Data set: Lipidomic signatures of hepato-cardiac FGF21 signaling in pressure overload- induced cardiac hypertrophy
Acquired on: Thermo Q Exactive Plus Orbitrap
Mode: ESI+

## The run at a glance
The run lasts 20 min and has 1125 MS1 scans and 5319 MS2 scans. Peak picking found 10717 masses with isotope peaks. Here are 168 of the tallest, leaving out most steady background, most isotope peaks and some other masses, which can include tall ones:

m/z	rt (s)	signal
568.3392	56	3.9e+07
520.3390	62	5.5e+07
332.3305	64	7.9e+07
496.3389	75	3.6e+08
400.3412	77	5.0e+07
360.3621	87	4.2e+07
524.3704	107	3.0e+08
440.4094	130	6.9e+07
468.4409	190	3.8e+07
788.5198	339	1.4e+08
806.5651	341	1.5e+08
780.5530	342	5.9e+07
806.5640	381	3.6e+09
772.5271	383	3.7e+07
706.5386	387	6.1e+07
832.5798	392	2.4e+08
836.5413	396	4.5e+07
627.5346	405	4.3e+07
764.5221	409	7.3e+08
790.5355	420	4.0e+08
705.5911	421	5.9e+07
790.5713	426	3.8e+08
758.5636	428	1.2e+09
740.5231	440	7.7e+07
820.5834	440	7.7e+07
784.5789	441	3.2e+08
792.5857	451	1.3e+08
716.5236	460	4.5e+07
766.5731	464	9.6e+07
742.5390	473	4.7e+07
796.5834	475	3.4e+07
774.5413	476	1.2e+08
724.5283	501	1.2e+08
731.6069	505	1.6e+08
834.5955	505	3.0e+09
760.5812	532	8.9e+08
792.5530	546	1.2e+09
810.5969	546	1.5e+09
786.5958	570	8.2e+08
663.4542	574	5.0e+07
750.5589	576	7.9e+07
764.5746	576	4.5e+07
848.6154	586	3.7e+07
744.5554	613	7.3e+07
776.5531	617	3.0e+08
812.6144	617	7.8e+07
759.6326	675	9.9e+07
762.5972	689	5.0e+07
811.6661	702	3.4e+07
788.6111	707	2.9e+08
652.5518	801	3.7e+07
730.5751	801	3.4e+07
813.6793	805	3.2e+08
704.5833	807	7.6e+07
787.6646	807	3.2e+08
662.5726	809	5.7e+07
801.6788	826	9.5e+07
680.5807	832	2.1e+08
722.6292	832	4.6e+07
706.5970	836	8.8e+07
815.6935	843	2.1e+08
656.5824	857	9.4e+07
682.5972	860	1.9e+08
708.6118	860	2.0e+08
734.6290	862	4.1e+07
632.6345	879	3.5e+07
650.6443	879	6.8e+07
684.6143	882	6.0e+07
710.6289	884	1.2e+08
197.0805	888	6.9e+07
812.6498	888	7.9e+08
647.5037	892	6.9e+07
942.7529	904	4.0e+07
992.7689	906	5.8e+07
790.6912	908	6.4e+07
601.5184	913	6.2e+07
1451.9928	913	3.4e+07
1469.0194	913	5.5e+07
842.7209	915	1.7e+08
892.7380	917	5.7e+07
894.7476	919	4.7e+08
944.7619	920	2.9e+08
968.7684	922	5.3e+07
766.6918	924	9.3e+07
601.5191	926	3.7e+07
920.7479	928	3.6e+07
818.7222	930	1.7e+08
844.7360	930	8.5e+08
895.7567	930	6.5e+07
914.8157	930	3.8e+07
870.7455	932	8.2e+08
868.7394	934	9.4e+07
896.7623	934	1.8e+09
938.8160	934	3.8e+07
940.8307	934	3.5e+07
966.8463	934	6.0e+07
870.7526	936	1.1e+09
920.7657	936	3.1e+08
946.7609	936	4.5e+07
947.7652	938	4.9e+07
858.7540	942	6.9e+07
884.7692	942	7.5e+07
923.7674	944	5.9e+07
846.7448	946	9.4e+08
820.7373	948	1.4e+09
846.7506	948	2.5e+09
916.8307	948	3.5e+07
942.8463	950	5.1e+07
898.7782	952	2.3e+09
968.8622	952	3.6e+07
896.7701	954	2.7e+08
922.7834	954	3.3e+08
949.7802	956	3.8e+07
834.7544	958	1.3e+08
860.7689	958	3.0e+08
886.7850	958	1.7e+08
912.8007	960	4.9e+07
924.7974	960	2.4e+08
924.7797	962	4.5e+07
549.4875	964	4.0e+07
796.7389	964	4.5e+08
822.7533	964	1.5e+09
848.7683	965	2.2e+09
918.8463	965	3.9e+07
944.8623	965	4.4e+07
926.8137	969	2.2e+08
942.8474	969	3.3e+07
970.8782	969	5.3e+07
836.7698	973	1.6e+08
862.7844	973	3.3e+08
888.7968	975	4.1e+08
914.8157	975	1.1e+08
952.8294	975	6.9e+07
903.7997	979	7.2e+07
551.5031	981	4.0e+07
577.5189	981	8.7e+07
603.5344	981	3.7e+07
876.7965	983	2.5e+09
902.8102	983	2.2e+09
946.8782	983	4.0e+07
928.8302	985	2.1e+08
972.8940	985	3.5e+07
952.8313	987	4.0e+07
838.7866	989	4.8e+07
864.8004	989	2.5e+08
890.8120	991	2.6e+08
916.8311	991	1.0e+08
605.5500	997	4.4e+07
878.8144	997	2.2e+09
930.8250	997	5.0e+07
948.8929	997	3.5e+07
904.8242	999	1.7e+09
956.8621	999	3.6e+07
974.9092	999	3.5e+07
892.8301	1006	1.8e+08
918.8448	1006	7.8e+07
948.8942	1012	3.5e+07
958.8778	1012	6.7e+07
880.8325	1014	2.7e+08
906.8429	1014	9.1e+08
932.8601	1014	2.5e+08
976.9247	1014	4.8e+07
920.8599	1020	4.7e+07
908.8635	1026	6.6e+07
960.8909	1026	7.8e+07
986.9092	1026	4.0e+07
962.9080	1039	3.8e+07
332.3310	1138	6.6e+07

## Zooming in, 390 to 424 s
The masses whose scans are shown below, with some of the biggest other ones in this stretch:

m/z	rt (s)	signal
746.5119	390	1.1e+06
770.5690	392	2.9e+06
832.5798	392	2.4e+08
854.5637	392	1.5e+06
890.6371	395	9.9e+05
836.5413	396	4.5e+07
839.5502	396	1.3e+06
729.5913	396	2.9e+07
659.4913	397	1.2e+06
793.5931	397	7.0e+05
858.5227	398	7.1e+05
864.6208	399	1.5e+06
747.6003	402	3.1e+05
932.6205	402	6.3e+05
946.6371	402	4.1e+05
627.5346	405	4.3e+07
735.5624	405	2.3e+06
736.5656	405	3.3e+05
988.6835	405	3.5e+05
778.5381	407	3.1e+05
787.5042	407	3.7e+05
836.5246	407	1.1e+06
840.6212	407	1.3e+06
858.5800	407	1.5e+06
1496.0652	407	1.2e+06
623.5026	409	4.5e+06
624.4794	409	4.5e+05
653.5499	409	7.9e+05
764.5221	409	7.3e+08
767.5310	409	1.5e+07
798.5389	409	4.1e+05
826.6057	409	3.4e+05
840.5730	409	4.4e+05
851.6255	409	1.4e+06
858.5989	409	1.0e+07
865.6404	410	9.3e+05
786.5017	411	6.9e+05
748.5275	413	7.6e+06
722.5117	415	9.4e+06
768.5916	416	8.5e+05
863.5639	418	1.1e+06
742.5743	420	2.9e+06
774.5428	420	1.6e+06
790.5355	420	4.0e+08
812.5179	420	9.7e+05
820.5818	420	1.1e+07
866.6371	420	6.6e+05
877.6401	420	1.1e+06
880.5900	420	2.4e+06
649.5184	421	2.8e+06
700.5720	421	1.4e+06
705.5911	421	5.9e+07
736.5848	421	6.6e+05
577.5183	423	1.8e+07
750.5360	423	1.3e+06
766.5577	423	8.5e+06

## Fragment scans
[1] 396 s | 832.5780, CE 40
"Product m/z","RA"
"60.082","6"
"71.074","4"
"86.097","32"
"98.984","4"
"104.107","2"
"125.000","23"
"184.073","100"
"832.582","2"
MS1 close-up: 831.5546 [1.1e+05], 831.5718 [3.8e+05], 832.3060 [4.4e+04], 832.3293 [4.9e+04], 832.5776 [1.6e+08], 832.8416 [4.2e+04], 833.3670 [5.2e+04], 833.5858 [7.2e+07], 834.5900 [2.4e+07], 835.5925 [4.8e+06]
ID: [M+H]+ of PC 40:7, C48H82NO8P. (p = 0.93).
Peak formulas, by exact mass:
  60.082 C3H10N+
  86.097 C5H12N+
  98.984 H4O4P+
  125.000 C2H6O4P+
  184.073 C5H15NO4P+
  832.582 C48H83NO8P+ (precursor)

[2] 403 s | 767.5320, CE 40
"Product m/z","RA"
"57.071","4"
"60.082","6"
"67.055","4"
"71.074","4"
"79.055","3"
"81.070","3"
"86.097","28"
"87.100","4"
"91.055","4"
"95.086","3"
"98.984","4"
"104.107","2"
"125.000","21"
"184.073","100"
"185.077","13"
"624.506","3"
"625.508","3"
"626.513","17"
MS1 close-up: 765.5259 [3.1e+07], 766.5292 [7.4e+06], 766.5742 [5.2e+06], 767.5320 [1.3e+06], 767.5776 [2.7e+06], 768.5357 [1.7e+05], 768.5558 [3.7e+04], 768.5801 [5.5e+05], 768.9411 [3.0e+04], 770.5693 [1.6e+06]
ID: Small ions: 86.097 C5H12N+, 60.082 C3H10N+. The spectrum may be mixed.

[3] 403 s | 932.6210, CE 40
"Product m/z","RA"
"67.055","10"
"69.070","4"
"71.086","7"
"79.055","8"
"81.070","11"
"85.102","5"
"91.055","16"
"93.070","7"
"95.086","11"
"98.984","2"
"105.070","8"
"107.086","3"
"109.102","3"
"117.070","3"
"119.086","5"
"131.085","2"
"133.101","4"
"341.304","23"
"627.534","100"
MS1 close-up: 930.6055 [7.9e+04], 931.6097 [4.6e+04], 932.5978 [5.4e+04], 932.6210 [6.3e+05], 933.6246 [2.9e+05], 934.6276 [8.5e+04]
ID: Small ions: 105.070 C8H9+, 95.086 C7H11+, 93.070 C7H9+, 91.055 C7H7+, 81.070 C6H9+, 79.055 C6H7+, 71.086 C5H11+, 67.055 C5H7+.

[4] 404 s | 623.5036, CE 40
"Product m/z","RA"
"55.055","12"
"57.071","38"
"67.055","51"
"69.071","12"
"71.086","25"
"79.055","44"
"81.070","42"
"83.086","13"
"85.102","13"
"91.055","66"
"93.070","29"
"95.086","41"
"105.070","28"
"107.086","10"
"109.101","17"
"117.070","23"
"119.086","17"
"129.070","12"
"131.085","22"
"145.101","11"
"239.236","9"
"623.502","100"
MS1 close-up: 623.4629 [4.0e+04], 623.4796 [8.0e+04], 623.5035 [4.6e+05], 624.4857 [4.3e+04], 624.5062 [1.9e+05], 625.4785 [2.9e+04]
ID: Tentative composition C41H67O4+.
Peak formulas, by exact mass:
  55.055 C4H7+
  57.071 C4H9+
  67.055 C5H7+
  69.071 C5H9+
  71.086 C5H11+
  79.055 C6H7+
  81.070 C6H9+
  83.086 C6H11+
  85.102 C6H13+
  91.055 C7H7+
  93.070 C7H9+
  95.086 C7H11+
  105.070 C8H9+
  107.086 C8H11+
  109.101 C8H13+
  117.070 C9H9+
  119.086 C9H11+
  129.070 C10H9+
  131.085 C10H11+
  145.101 C11H13+
  239.236 C16H31O+
  623.502 C41H67O4+ (precursor)

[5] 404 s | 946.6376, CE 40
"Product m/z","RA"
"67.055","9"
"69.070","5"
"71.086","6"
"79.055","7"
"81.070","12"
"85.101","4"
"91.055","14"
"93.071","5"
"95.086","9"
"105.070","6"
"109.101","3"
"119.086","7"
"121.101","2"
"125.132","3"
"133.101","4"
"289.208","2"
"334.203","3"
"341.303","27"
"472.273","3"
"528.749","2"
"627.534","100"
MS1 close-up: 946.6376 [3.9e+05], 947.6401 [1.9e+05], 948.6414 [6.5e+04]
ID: Small ions: 119.086 C9H11+, 105.070 C8H9+, 95.086 C7H11+, 91.055 C7H7+, 81.070 C6H9+, 79.055 C6H7+, 71.086 C5H11+, 67.055 C5H7+.

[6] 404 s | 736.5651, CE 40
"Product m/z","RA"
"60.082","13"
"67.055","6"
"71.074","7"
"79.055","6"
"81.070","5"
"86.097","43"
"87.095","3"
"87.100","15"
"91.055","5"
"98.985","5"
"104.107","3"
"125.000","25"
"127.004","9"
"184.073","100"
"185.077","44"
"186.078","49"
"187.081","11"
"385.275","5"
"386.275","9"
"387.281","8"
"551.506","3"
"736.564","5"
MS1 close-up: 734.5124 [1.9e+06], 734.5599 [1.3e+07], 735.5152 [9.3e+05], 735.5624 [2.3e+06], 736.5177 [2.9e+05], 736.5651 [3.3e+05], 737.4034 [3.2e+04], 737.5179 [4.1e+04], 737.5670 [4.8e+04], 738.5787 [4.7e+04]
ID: Small ions: 127.004 C5H3O4+, 86.097 C5H12N+, 79.055 C6H7+, 67.055 C5H7+, 60.082 C3H10N+.

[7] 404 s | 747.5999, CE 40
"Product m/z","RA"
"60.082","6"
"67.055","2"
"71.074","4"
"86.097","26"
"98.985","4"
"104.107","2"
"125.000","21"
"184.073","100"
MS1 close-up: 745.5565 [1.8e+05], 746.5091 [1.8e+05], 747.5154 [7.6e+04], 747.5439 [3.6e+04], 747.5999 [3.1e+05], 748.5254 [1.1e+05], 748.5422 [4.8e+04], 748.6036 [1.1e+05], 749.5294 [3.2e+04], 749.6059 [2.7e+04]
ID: Ranked ion formulas (unconfirmed): C41H84N2O7P+ 0.60. Top candidate: [M+H]+ of C41H83N2O7P. Under C41H84N2O7P+: peaks explained: 184.073 C5H15NO4P+, 125.000 C2H6O4P+, 86.097 C5H12N+, 60.082 C3H10N+.

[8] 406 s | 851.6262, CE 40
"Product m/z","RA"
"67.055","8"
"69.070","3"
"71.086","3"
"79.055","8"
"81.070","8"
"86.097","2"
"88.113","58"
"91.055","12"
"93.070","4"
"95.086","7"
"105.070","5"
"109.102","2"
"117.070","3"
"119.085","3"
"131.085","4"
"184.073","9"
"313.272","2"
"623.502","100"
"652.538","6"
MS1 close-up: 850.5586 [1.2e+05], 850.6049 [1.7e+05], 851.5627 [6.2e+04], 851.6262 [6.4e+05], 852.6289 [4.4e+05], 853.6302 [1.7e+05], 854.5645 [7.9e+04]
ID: Tentative composition C48H88N2O8P+. This ion alone may not settle the call.

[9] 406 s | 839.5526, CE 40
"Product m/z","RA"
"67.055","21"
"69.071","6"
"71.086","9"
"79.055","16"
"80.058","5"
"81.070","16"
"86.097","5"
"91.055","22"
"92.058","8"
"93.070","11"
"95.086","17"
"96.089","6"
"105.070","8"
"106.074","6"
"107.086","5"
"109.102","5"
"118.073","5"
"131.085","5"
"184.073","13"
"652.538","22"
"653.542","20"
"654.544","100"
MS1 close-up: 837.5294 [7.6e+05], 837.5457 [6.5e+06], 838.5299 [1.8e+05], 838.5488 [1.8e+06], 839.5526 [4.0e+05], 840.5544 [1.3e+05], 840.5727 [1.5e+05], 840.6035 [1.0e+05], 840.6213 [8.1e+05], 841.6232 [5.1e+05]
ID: Ion formula C48H81NaO8P+; adduct and structure open. This ion alone may not settle the call. (p = 0.97).
Peak formulas, by exact mass:
  67.055 C5H7+
  69.071 C5H9+
  71.086 C5H11+
  79.055 C6H7+
  81.070 C6H9+
  91.055 C7H7+
  93.070 C7H9+
  95.086 C7H11+
  105.070 C8H9+
  107.086 C8H11+
  109.102 C8H13+
  131.085 C10H11+

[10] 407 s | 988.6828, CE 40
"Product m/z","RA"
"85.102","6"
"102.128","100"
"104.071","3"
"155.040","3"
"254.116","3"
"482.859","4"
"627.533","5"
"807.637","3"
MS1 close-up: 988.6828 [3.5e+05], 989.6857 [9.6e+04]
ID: Small ions: 102.128 C6H16N+, 85.102 C6H13+.

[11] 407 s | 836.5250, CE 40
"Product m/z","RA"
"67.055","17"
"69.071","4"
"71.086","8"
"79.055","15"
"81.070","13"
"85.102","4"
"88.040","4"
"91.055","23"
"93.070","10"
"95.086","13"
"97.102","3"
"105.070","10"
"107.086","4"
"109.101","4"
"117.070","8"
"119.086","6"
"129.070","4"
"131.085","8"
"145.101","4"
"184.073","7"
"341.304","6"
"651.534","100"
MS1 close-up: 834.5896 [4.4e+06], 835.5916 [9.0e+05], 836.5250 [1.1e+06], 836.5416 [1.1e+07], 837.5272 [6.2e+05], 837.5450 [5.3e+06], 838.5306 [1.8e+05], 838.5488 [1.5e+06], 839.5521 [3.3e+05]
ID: Tentative composition C38H78NO18+. The call may need more than this one scan. (p = 0.59) The spectrum may be mixed.
Peak formulas, by exact mass:
  67.055 C5H7+
  71.086 C5H11+
  79.055 C6H7+
  81.070 C6H9+
  85.102 C6H13+
  91.055 C7H7+
  93.070 C7H9+
  95.086 C7H11+
  105.070 C8H9+
  117.070 C9H9+
  119.086 C9H11+
  131.085 C10H11+

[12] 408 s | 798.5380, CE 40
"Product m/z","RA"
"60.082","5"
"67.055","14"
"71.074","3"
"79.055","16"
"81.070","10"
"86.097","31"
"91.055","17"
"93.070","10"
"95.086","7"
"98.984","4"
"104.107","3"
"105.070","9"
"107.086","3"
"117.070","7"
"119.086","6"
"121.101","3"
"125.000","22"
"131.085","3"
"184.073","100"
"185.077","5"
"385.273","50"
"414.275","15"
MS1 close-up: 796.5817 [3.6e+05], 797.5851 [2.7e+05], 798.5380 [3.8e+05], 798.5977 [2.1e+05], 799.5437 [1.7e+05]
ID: Small ions: 119.086 C9H11+, 117.070 C9H9+, 105.070 C8H9+, 95.086 C7H11+, 93.070 C7H9+, 91.055 C7H7+, 86.097 C5H12N+, 81.070 C6H9+, 79.055 C6H7+, 67.055 C5H7+.

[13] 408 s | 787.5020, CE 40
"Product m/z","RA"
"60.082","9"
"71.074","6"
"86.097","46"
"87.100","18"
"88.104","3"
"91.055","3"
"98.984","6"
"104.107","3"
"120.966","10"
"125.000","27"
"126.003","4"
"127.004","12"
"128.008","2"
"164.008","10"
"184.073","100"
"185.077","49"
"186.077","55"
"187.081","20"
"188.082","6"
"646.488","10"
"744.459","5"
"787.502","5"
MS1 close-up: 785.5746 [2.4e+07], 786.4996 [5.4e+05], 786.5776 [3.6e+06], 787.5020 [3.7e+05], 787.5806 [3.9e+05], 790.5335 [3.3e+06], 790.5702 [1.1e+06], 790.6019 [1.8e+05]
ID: Tentative composition C43H74NNaO8P+. What was isolated is the M+1 isotope of that ion. (p = 0.64) The spectrum may be mixed.

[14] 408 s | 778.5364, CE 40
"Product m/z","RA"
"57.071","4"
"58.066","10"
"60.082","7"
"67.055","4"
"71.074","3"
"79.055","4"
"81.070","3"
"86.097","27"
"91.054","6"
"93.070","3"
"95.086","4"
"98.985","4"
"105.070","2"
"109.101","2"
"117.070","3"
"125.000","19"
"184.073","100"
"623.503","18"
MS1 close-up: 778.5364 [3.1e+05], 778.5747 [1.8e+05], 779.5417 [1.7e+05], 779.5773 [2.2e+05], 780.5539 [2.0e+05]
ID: Likely formula C44H76NO8P ([M+H]+, ion C44H77NO8P+). (p = 0.92). Likely class: Glycerophospholipids.
Peak formulas, by exact mass:
  57.071 C4H9+
  58.066 C3H8N+
  60.082 C3H10N+
  79.055 C6H7+
  86.097 C5H12N+
  91.054 C7H7+
  125.000 C2H6O4P+
  184.073 C5H15NO4P+

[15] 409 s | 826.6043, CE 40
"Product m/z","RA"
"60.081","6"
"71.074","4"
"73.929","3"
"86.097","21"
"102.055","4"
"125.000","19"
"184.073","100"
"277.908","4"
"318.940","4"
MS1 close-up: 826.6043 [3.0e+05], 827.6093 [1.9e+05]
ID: Small ions: 86.097 C5H12N+, 60.081 C3H10N+.

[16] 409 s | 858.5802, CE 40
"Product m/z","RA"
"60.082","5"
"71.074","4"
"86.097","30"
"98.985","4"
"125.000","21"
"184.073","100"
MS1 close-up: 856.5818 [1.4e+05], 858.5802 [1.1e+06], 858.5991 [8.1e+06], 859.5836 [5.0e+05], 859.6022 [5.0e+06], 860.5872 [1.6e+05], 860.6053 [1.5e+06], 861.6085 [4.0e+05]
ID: Tentative composition C46H85NO11P+. (p = 0.80) Likely class: Glycerophospholipids. The spectrum may be mixed.
Peak formulas, by exact mass:
  60.082 C3H10N+
  86.097 C5H12N+
  98.985 H4O4P+
  125.000 C2H6O4P+
  184.073 C5H15NO4P+

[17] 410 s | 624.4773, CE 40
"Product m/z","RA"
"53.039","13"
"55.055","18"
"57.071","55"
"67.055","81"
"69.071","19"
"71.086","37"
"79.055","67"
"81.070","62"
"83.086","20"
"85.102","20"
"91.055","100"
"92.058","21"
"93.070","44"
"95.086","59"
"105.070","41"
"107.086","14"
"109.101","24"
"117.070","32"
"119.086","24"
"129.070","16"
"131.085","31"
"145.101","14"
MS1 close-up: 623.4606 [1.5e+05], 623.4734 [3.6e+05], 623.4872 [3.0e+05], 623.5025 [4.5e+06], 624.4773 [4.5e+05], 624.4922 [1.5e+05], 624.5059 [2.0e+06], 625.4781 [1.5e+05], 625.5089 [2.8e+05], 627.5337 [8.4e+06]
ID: Small ions: 145.101 C11H13+, 131.085 C10H11+, 129.070 C10H9+, 119.086 C9H11+, 117.070 C9H9+, 109.101 C8H13+, 107.086 C8H11+, 105.070 C8H9+, 95.086 C7H11+, 93.070 C7H9+, 91.055 C7H7+, 85.102 C6H13+, 83.086 C6H11+, 81.070 C6H9+, 79.055 C6H7+, 71.086 C5H11+, 69.071 C5H9+, 67.055 C5H7+, 57.071 C4H9+, 55.055 C4H7+, 53.039 C4H5+. Ranked ion formulas (unconfirmed): C43H62NO2+ 0.45. The spectrum may be mixed.

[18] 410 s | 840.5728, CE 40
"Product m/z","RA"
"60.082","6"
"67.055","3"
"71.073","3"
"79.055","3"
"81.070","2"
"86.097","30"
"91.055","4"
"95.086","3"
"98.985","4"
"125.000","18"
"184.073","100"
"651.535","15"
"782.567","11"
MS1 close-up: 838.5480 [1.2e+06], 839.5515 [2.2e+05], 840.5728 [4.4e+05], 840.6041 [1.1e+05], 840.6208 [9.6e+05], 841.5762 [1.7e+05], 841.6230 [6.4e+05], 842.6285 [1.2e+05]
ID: Tentative composition C46H83NO10P+. This ion alone may not settle the call. (p = 0.76) The spectrum may be mixed.
Peak formulas, by exact mass:
  60.082 C3H10N+
  86.097 C5H12N+
  125.000 C2H6O4P+
  184.073 C5H15NO4P+

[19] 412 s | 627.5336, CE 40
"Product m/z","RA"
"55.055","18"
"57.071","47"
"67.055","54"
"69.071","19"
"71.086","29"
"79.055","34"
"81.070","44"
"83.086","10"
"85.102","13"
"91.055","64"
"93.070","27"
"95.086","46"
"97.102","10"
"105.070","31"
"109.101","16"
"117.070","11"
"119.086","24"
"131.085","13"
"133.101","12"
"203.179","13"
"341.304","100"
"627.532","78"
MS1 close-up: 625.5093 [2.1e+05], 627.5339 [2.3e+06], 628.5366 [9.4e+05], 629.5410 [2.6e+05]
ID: Ranked ion formulas (unconfirmed): C41H71O4+ 0.80. Top candidate: [M+H]+ of C41H70O4. Under C41H71O4+: assigned ions: 341.304 C21H41O3+, 133.101 C10H13+, 131.085 C10H11+, 119.086 C9H11+, 117.070 C9H9+, 109.101 C8H13+, 105.070 C8H9+, 97.102 C7H13+, 95.086 C7H11+, 93.070 C7H9+, 91.055 C7H7+, 85.102 C6H13+, 83.086 C6H11+, 81.070 C6H9+, 79.055 C6H7+, 71.086 C5H11+, 69.071 C5H9+, 67.055 C5H7+, 57.071 C4H9+, 55.055 C4H7+.

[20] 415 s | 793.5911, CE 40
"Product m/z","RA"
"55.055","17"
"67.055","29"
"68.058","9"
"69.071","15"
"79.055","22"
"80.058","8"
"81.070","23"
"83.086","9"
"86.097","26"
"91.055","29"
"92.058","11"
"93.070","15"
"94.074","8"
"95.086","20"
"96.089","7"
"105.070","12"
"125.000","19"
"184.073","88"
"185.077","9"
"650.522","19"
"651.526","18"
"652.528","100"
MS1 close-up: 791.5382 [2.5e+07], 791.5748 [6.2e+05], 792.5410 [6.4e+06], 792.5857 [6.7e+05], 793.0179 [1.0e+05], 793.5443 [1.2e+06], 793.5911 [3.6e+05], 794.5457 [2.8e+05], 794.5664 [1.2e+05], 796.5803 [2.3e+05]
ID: Likely the lipid PC O-38:6 (C46H82NO7P, [M+H]+). What was isolated is the M+1 isotope of that ion. (p = 0.84) The spectrum may be mixed.

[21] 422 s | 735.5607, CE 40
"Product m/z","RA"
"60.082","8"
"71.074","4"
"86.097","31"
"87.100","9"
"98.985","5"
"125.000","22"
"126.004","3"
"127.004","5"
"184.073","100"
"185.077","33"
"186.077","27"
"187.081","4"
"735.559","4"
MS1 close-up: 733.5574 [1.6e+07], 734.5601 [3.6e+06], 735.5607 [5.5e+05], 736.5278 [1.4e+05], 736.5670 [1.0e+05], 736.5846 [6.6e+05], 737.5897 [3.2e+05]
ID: Small ions: 86.097 C5H12N+, 60.082 C3H10N+. Ranked ion formulas (unconfirmed): C39H80N2O8P+ 0.09.

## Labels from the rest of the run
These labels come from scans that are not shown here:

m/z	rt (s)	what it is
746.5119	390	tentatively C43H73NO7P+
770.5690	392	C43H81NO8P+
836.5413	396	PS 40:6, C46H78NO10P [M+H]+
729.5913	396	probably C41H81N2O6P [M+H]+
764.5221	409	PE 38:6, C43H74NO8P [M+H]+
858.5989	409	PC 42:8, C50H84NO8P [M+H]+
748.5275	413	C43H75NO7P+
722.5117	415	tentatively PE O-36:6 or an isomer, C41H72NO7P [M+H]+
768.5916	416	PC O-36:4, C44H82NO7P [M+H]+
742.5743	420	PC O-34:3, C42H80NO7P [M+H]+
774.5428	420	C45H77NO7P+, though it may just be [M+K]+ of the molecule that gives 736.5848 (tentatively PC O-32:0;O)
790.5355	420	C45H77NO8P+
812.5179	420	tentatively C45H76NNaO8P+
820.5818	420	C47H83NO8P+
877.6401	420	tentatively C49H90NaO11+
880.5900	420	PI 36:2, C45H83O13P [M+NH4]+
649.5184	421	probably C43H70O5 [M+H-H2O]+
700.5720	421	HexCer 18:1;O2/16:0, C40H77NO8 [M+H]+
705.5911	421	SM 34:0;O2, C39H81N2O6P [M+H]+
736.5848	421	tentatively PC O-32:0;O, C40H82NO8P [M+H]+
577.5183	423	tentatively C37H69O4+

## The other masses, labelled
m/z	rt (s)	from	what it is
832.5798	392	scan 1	PC 40:7, C48H82NO8P [M+H]+
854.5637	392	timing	probably [M+Na]+ of the molecule that gives 832.5798 (PC 40:7)
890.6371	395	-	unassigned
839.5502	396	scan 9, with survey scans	probably an isotope peak of 836.5413, and not the ion that its scan alone suggests
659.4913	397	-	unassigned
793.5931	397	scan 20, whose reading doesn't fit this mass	unassigned
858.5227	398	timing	probably [M+Na]+ of the molecule that gives 836.5413 (PS 40:6)
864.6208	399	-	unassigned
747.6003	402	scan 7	unassigned
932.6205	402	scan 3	unassigned
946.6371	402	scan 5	unassigned
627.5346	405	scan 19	unassigned
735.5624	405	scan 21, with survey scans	probably an isotope peak of 732.5533
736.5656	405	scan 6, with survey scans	probably an isotope peak of 732.5533
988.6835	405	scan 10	unassigned
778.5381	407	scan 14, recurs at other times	probably C44H76NO8P [M+H]+ (perhaps background, or a peak's tail)
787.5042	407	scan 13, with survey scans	probably an isotope peak of 786.5017
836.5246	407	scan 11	tentatively C38H78NO18+ (the spectrum may be mixed)
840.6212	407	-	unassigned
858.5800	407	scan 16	tentatively C46H85NO11P+ (the spectrum may be mixed)
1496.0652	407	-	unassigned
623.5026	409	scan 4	tentatively C41H67O4+
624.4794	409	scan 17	unassigned
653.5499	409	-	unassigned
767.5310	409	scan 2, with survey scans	probably an isotope peak of 764.5221
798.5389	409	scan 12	unassigned
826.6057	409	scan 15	unassigned
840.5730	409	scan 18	tentatively C46H83NO10P+ (the spectrum may be mixed)
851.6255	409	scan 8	tentatively C48H88N2O8P+
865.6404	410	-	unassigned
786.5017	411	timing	probably [M+Na]+ of the molecule that gives 764.5221 (PE 38:6)
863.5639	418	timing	probably [M+H]+ of the molecule that gives 880.5900 (PI 36:2)
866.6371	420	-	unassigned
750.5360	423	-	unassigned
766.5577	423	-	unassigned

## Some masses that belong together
- At 392 s, 2 masses probably come from one molecule, PC 40:7 (C48H82NO8P): 832.5798 [M+H]+ and 854.5637 [M+Na]+.
- At 396 s, 2 masses probably come from one molecule, PS 40:6 (C46H78NO10P): 836.5413 [M+H]+ and 858.5227 [M+Na]+.
- At 409 s, 2 masses probably come from one molecule, PE 38:6 (C43H74NO8P): 764.5221 [M+H]+ and 786.5017 [M+Na]+.
- At 420 s, 2 masses probably come from one molecule, PI 36:2 (C45H83O13P): 880.5900 [M+NH4]+ and 863.5639 [M+H]+.